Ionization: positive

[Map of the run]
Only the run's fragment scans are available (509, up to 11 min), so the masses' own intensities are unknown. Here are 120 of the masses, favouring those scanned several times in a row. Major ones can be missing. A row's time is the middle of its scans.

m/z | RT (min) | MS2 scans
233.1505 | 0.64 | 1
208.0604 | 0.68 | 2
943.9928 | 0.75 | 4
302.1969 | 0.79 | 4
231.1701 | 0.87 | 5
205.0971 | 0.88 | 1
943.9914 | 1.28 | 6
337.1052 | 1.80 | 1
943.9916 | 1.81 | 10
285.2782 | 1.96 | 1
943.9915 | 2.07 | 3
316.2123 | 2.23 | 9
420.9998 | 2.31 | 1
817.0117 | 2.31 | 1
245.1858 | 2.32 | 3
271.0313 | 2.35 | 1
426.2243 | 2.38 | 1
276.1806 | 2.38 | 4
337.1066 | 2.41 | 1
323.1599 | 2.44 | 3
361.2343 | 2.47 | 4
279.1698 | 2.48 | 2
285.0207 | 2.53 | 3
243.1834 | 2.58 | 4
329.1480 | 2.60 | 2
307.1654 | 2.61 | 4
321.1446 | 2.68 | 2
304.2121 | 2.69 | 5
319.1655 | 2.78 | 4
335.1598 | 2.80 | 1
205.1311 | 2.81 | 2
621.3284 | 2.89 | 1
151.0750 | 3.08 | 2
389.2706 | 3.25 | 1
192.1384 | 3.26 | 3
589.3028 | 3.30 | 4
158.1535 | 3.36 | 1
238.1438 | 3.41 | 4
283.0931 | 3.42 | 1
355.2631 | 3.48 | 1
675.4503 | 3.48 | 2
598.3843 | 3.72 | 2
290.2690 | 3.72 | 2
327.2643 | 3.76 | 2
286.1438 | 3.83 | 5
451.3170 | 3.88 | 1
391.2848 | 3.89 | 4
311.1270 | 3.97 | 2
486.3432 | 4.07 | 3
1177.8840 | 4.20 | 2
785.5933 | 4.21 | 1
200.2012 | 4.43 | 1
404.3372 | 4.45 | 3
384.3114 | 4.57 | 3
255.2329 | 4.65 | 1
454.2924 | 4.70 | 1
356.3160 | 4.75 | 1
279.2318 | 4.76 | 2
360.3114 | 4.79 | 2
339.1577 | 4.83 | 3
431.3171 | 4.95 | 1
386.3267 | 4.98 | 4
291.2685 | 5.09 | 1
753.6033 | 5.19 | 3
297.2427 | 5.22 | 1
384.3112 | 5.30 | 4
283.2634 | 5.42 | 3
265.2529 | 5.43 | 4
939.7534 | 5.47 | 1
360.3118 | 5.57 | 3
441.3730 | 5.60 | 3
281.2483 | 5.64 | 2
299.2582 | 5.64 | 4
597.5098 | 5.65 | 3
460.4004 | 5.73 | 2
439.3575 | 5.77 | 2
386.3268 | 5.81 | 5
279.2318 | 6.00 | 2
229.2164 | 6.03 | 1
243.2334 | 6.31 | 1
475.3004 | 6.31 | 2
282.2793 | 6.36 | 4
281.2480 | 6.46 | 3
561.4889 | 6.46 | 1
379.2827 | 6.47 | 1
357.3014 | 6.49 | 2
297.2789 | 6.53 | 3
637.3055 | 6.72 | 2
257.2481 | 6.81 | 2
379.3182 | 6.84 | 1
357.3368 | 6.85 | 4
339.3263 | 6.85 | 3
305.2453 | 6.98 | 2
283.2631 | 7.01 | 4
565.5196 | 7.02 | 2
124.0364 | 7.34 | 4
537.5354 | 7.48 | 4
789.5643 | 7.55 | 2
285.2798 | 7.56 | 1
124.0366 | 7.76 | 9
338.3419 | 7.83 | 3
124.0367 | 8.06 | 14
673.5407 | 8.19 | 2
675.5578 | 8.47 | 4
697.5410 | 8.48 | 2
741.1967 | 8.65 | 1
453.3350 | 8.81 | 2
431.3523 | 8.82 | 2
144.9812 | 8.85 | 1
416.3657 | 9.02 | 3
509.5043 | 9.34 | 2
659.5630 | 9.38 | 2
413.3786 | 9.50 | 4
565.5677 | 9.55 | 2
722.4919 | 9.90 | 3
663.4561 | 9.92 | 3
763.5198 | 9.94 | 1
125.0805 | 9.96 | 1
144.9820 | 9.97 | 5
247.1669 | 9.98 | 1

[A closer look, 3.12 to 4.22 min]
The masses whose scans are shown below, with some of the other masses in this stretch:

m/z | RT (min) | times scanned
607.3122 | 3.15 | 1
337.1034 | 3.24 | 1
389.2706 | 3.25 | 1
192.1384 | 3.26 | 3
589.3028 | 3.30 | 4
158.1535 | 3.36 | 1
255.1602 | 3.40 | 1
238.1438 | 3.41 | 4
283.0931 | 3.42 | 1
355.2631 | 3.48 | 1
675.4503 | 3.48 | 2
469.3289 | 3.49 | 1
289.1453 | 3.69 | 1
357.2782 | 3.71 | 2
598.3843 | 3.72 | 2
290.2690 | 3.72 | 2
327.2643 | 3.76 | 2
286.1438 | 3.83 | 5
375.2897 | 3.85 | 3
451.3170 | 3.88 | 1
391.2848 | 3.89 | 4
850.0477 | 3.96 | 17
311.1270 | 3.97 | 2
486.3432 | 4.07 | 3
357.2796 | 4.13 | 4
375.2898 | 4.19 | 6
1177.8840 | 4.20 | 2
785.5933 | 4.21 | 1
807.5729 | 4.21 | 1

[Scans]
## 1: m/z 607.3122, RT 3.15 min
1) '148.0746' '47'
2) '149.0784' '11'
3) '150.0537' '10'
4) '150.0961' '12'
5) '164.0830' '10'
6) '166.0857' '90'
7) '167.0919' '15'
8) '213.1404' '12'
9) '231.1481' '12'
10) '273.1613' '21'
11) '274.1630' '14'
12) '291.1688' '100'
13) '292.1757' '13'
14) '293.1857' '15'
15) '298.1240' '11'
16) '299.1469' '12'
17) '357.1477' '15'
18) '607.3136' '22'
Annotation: Tentative composition C33H43N4O7+. Class: Tetrapyrroles and derivatives. This scan alone may not settle the call.
Annotated peaks: m/z 166.0857 C9H12NO2+; m/z 231.1481 C14H19N2O+; m/z 273.1613 C16H21N2O2+; m/z 291.1688 C16H23N2O3+; m/z 292.1757 C13H26NO6+; m/z 293.1857 C16H25N2O3+; m/z 298.1240 C21H16NO+; m/z 357.1477 C24H21O3+; m/z 607.3136 C33H43N4O7+ precursor

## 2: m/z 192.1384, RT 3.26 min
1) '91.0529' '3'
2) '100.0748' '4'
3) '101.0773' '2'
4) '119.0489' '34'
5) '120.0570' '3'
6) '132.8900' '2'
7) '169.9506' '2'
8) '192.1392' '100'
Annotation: DEET, CCN(CC)C(=O)c1cccc(C)c1; C12H17NO, [M+H]+. No standard was run. Class: Benzene and substituted derivatives.
Chance of each structure for C12H17NO [M+H]+: DEET, CCN(CC)C(=O)c1cccc(C)c1, p=0.91; not listed, p=0.09
Annotated peaks: m/z 100.0748 C5H10NO+ from *C(=O)N(CC)CC; m/z 119.0489 C8H7O+ from *C(=O)c1cccc(C)c1; m/z 192.1392 C12H18NO+ precursor

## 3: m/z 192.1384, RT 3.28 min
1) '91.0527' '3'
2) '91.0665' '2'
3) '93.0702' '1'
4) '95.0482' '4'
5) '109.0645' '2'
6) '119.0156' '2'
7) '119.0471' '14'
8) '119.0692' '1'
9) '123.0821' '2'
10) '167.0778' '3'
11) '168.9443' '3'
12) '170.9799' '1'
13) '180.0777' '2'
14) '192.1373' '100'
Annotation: The ion is C12H18NO+.

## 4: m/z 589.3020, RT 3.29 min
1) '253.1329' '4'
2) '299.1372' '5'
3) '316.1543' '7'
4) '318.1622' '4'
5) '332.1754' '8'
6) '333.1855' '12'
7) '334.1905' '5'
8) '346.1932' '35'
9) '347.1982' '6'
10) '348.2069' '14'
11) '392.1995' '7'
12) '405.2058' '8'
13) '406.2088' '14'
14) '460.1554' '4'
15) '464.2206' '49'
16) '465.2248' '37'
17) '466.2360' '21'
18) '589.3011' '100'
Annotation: Likely formula C33H40N4O6 ([M+H]+, ion C33H41N4O6+). Class: Tetrapyrroles and derivatives.
Chance of each structure for C33H40N4O6 [M+H]+: CC=C1C(=CC2=NC(=Cc3[nH]c(CC4NC(=O)C(CC)=C4C)c(C)c3CCC(=O)O)C(CCC(=O)O)=C2C)NC(=O)C1C (in silico), p=0.13; not listed, p=0.87
Annotated peaks: m/z 253.1329 C16H17N2O+; m/z 299.1372 C17H19N2O3+; m/z 316.1543 C18H22NO4+; m/z 332.1754 C21H22N3O+; m/z 333.1855 C23H25O2+; m/z 348.2069 C22H26N3O+; m/z 392.1995 C28H26NO+; m/z 405.2058 C26H29O4+; m/z 406.2088 C21H30N2O6+•; m/z 465.2248 C28H33O6+; m/z 589.3011 C33H41N4O6+ precursor

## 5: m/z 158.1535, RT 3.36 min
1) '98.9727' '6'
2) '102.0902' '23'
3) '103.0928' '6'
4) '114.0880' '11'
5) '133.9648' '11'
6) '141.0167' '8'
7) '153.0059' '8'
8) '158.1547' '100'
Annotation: Likely formula C9H19NO ([M+H]+, ion C9H20NO+).

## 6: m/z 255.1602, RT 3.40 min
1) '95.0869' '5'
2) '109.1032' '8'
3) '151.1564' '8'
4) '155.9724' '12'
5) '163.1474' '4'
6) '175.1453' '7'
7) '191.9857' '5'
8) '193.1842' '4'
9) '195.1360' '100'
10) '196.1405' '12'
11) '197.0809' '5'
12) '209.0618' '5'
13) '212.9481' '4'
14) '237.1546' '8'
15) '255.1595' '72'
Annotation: The ion is C14H23O4+. This scan alone may not settle the call. Some main peaks are unassigned, so the spectrum may be mixed.

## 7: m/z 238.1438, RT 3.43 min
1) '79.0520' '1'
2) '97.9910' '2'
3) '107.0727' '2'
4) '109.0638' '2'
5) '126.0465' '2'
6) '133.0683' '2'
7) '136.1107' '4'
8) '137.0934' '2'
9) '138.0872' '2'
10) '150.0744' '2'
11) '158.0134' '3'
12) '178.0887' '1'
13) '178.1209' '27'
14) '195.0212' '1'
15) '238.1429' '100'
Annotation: The ion is C13H20NO3+. This scan alone may not settle the call.

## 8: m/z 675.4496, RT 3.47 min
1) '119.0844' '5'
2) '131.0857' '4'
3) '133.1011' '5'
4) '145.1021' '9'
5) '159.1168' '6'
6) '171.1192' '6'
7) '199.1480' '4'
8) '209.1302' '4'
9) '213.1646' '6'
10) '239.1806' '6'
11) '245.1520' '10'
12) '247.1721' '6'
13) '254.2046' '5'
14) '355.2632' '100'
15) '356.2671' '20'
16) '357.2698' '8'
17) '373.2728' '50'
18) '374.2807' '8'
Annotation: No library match. Formula: undetermined. Low-mass fragments fit 159.1168 C12H15+, 145.1021 C11H13+, 133.1011 C10H13+.

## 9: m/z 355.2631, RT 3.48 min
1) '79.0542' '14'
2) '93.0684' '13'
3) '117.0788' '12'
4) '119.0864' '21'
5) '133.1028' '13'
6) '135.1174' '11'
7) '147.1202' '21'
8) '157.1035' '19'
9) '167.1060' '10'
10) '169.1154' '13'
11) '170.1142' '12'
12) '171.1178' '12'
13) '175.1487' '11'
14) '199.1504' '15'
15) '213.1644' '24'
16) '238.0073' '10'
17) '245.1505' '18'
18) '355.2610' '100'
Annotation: Tentative composition C24H35O2+.

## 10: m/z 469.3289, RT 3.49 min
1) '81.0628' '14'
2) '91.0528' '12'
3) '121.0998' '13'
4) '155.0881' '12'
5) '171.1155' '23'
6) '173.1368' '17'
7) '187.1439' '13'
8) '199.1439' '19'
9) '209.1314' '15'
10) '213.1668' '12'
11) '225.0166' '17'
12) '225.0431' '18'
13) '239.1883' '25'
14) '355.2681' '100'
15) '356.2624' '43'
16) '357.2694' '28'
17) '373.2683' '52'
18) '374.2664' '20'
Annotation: Tentative composition C25H45N2O6+. This scan alone may not settle the call.

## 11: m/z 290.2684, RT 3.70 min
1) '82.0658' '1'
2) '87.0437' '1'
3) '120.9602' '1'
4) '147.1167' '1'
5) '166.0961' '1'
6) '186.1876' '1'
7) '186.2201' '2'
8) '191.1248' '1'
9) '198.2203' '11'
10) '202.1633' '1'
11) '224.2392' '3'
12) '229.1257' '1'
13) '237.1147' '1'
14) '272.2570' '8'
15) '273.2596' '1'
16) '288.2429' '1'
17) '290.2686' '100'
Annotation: Likely formula C16H35NO3 ([M+H]+, ion C16H36NO3+). Class: Organonitrogen compounds.
Chance of each structure for C16H35NO3 [M+H]+: 2-(dodecylamino)-2-(hydroxymethyl)propane-1,3-diol, CCCCCCCCCCCCNC(CO)(CO)CO, p=0.46; not listed, p=0.54
Annotated peaks: m/z 82.0658 C5H8N+; m/z 87.0437 C4H7O2+; m/z 147.1167 C11H15+; m/z 186.2201 C12H28N+; m/z 198.2203 C13H28N+; m/z 272.2570 C16H34NO2+; m/z 290.2686 C16H36NO3+ precursor

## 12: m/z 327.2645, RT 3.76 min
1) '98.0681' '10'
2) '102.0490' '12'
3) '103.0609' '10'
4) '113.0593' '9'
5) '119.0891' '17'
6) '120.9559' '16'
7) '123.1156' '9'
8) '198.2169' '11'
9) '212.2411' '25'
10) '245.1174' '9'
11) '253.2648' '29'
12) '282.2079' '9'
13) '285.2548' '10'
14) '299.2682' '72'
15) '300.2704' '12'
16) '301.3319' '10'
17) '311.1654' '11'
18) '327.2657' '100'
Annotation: Tentative composition C18H35N2O3+. This scan alone may not settle the call.

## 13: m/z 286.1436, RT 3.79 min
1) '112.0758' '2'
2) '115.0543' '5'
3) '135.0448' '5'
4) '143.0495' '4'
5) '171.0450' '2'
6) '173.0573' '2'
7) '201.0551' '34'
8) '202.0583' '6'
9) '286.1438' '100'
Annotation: C17H19NO3, seen as [M+H]+. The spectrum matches Piperine, O=C(C=CC=Cc1ccc2c(c1)OCO2)N1CCCCC1 (MSI level 2). (Alkaloids and derivatives).
Annotated peaks: m/z 112.0758 C6H10NO+ from *C(=O)N1CCCCC1; m/z 115.0543 C9H7+; m/z 135.0448 C8H7O2+; m/z 143.0495 C10H7O+; m/z 171.0450 C11H7O2+; m/z 201.0551 C12H9O3+ from *C(=O)C=CC=Cc1ccc2c(c1)OCO2; m/z 286.1438 C17H20NO3+ precursor

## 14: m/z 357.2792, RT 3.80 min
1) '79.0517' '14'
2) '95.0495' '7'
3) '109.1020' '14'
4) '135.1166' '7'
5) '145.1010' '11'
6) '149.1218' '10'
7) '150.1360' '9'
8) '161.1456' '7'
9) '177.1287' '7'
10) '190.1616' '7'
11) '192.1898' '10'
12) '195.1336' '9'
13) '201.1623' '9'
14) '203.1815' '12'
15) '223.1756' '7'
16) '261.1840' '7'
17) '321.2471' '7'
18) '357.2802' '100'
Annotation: Tentative composition C24H37O2+.

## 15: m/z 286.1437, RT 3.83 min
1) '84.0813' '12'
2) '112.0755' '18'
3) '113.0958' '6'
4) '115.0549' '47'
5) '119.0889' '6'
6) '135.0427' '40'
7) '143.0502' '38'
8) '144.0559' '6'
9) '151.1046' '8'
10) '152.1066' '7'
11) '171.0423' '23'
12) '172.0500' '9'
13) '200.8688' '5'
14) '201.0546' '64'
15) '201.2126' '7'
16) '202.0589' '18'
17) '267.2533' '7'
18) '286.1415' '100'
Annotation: The ion is C17H20NO3+. This scan alone may not settle the call.

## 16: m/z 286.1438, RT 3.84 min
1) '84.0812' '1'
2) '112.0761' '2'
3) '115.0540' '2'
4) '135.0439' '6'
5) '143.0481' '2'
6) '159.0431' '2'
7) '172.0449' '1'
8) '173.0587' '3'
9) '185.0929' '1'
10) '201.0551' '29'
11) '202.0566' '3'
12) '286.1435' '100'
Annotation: C17H19NO3, seen as [M+H]+. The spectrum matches Piperine, O=C(C=CC=Cc1ccc2c(c1)OCO2)N1CCCCC1 (MSI level 2). Compound class: Alkaloids and derivatives.
Annotated peaks: m/z 84.0812 C5H10N+ tetrahydropyridinium (piperidine type); m/z 112.0761 C6H10NO+ from *C(=O)N1CCCCC1; m/z 115.0540 C9H7+; m/z 135.0439 C8H7O2+; m/z 143.0481 C10H7O+; m/z 159.0431 C10H7O2+; m/z 173.0587 C11H9O2+ from *C=CC=Cc1ccc2c(c1)OCO2; m/z 201.0551 C12H9O3+ from *C(=O)C=CC=Cc1ccc2c(c1)OCO2; m/z 286.1435 C17H20NO3+ precursor

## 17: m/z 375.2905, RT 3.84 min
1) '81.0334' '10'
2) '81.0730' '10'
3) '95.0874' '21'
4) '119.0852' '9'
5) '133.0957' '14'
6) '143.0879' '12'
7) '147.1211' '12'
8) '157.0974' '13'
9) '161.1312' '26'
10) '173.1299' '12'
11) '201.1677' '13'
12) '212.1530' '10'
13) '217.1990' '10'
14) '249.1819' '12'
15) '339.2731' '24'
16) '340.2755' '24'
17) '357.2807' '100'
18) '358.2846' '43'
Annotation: The ion is C24H39O3+. Class: Steroids and steroid derivatives.
Annotated peaks: m/z 81.0334 C5H5O+; m/z 119.0852 C9H11+; m/z 161.1312 C12H17+; m/z 340.2755 C24H36O+•; m/z 357.2807 C24H37O2+

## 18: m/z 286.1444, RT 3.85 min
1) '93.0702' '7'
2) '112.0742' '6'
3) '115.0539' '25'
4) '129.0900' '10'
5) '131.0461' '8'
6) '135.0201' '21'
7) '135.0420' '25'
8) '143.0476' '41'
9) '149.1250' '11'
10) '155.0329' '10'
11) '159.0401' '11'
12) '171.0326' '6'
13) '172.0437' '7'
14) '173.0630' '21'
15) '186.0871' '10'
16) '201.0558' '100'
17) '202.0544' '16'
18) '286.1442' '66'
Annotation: The ion is C17H20NO3+. This scan alone may not settle the call.

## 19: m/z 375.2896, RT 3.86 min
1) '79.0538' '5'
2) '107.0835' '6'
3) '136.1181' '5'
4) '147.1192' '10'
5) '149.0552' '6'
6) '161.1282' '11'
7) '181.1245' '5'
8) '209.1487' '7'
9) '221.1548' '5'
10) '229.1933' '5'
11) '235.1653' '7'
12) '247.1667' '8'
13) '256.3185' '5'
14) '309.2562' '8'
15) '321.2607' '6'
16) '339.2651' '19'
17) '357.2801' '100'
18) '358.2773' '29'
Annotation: The ion is C24H39O3+. Class: Steroids and steroid derivatives.
Annotated peaks: m/z 79.0538 C6H7+; m/z 221.1548 C14H21O2+; m/z 229.1933 C17H25+; m/z 309.2562 C23H33+; m/z 357.2801 C24H37O2+

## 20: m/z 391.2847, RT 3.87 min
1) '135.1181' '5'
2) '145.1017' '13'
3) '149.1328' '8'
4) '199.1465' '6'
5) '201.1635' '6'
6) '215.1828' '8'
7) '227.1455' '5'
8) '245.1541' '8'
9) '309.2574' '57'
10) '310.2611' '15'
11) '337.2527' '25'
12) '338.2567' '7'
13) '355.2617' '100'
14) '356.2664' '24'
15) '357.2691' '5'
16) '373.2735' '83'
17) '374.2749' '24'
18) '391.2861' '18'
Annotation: Level 3: C24H38O4 | [M+H]+ | 12-Ketolithocholic acid or isomer | CC(CCC(=O)O)C1CCC2C3CCC4CC(O)CCC4(C)C3CC(=O)C12C. Class: Lipids and lipid-like molecules / Steroids and steroid derivatives.
Annotated peaks: m/z 145.1017 C11H13+; m/z 149.1328 C11H17+; m/z 199.1465 C15H19+; m/z 201.1635 C15H21+; m/z 245.1541 C16H21O2+; m/z 309.2574 C23H33+; m/z 337.2527 C24H33O+; m/z 355.2617 C24H35O2+; m/z 373.2735 C24H37O3+; m/z 391.2861 C24H39O4+ precursor

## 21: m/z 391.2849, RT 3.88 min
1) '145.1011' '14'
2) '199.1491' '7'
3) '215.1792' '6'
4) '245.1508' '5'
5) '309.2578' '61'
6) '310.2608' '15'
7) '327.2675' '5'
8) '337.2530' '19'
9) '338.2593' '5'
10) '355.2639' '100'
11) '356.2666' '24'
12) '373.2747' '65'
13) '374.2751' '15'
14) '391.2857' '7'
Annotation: 12-Ketolithocholic acid, C24H38O4, [M+H]+, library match (level 2). SMILES CC(CCC(=O)O)C1CCC2C3CCC4CC(O)CCC4(C)C3CC(=O)C12C Regioisomers cannot be ruled out by MS2. (Lipids and lipid-like molecules > Steroids and steroid derivatives).
Annotated peaks: m/z 145.1011 C11H13+; m/z 199.1491 C15H19+; m/z 215.1792 C16H23+; m/z 309.2578 C23H33+; m/z 327.2675 C23H35O+; m/z 337.2530 C24H33O+; m/z 355.2639 C24H35O2+; m/z 373.2747 C24H37O3+; m/z 391.2857 C24H39O4+ precursor

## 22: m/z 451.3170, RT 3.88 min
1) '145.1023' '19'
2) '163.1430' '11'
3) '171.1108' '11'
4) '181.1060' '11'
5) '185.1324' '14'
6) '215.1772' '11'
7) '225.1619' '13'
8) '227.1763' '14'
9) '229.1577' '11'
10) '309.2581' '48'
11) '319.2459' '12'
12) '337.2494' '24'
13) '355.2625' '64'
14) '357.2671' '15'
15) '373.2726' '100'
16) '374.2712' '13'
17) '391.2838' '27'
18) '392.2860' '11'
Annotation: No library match. Formula candidates: C25H43N2O5+, score 0.42. Low-mass fragments fit 163.1430 C7H19N2O2+.

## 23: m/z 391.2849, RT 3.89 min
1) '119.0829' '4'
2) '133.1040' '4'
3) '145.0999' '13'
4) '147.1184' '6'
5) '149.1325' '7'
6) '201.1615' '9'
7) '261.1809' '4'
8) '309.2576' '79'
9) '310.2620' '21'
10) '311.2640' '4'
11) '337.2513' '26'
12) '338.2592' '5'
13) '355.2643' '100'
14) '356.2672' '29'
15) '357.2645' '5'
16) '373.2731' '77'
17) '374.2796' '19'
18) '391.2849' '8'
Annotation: Neutral formula C24H38O4 ([M+H]+); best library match 12-Ketolithocholic acid, SMILES CC(CCC(=O)O)C1CCC2C3CCC4CC(O)CCC4(C)C3CC(=O)C12C. Isomers are not excluded. Belongs to Lipids and lipid-like molecules > Steroids and steroid derivatives.
Annotated peaks: m/z 145.0999 C11H13+; m/z 149.1325 C11H17+; m/z 309.2576 C23H33+; m/z 337.2513 C24H33O+; m/z 355.2643 C24H35O2+; m/z 373.2731 C24H37O3+; m/z 374.2796 C24H38O3+•; m/z 391.2849 C24H39O4+ precursor

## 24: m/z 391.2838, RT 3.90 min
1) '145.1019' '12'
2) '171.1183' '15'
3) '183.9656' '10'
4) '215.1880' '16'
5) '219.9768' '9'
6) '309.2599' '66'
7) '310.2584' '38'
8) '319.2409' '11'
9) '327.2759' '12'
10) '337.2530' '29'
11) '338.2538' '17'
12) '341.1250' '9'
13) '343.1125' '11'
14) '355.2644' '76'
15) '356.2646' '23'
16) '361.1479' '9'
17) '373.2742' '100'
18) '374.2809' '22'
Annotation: The ion is C24H39O4+. Class: Steroids and steroid derivatives. This scan alone may not settle the call.
Chance of each structure for C24H38O4 [M+H]+: 12-Ketolithocholic acid, CC(CCC(=O)O)C1CCC2C3CCC4CC(O)CCC4(C)C3CC(=O)C12C, p=0.10; 3beta-Hydroxy-11-oxo-5beta-cholan-24-oic Acid, CC(CCC(=O)O)C1CCC2C3CCC4CC(O)CCC4(C)C3C(=O)CC12C, p=0.06; 3a,7k-chenodeoxy-cholic-acid, CC(CCC(=O)O)C1CCC2C3C(=O)CC4CC(O)CCC4(C)C3CCC12C, p=0.04; not listed, p=0.80
Annotated peaks: m/z 145.1019 C11H13+; m/z 319.2409 C24H31+; m/z 337.2530 C24H33O+; m/z 355.2644 C24H35O2+; m/z 373.2742 C24H37O3+; m/z 374.2809 C24H38O3+•

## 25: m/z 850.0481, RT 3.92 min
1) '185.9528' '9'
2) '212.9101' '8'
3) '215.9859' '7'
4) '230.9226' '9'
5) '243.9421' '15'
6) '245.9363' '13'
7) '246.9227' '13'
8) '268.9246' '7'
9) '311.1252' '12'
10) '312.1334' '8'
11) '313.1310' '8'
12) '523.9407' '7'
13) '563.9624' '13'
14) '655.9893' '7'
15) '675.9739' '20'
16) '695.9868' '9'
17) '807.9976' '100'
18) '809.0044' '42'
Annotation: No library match. Formula: undetermined. Mass differences fit C3H6 to 807.9976.

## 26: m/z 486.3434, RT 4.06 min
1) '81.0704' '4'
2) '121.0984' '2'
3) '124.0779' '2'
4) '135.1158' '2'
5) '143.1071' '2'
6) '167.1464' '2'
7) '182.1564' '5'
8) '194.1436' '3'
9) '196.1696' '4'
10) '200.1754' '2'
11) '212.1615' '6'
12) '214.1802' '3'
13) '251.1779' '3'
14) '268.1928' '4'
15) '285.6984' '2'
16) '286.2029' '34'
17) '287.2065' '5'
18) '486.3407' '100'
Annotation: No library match. Formula: undetermined. Low-mass fragments fit 143.1071 C8H15O2+, 81.0704 C6H9+.

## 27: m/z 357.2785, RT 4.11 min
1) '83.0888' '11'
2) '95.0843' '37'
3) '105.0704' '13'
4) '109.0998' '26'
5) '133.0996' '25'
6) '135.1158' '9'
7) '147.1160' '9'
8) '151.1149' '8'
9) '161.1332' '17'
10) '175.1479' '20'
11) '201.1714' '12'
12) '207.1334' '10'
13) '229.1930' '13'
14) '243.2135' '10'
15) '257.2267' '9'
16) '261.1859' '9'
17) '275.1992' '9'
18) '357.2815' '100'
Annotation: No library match. Formula: undetermined. Low-mass fragments fit 161.1332 C12H17+, 147.1160 C11H15+, 105.0704 C8H9+.

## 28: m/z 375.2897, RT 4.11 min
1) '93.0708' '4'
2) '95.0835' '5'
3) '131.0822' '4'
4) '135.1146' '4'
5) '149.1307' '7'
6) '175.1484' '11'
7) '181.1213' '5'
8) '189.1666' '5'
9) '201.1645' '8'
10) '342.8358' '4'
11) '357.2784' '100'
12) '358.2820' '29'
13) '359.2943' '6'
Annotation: Likely formula C24H38O3 ([M+H]+, ion C24H39O3+). Class: Steroids and steroid derivatives.
Annotated peaks: m/z 93.0708 C7H9+; m/z 175.1484 C13H19+; m/z 181.1213 C11H17O2+; m/z 201.1645 C15H21+; m/z 357.2784 C24H37O2+

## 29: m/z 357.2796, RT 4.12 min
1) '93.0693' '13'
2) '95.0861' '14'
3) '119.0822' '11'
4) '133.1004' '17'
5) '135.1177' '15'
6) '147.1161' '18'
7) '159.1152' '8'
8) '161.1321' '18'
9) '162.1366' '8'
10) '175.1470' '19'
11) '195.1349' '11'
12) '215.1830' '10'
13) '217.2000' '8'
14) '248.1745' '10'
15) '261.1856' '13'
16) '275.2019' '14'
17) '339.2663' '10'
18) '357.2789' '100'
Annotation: The ion is C24H37O2+.
Annotated peaks: m/z 93.0693 C7H9+; m/z 95.0861 C7H11+; m/z 133.1004 C10H13+; m/z 135.1177 C10H15+; m/z 147.1161 C11H15+; m/z 161.1321 C12H17+; m/z 175.1470 C13H19+; m/z 261.1856 C17H25O2+; m/z 275.2019 C18H27O2+; m/z 339.2663 C24H35O+; m/z 357.2789 C24H37O2+ precursor

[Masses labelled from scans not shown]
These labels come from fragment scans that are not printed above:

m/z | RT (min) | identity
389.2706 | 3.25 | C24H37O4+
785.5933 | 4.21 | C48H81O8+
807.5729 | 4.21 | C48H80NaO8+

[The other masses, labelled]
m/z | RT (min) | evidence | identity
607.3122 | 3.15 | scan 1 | tentatively C33H43N4O7+
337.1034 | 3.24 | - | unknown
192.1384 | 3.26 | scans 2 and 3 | DEET, C12H17NO [M+H]+
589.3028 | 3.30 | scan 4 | probably C33H40N4O6 [M+H]+
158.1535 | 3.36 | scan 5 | probably C9H19NO [M+H]+
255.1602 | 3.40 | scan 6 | probably C14H23O4+ (the spectrum may be mixed)
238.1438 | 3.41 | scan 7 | probably C13H20NO3+
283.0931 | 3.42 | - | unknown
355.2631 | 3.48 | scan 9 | tentatively C24H35O2+
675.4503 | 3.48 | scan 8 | unknown
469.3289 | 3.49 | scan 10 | tentatively C25H45N2O6+
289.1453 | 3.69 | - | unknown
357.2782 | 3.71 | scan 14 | tentatively C24H37O2+
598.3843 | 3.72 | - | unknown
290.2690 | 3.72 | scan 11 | probably C16H35NO3 [M+H]+
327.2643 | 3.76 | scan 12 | tentatively C18H35N2O3+
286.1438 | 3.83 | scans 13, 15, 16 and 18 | putatively Piperine, C17H19NO3 [M+H]+
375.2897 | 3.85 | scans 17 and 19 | C24H39O3+
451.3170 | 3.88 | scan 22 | unknown
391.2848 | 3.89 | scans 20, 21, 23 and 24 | putatively 12-Ketolithocholic acid, C24H38O4 [M+H]+
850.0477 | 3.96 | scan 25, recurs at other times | unknown (perhaps background, or a peak's tail)
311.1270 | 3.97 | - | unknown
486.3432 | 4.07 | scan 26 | unknown
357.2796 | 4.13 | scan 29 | C24H37O2+
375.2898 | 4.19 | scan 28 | probably C24H38O3 [M+H]+
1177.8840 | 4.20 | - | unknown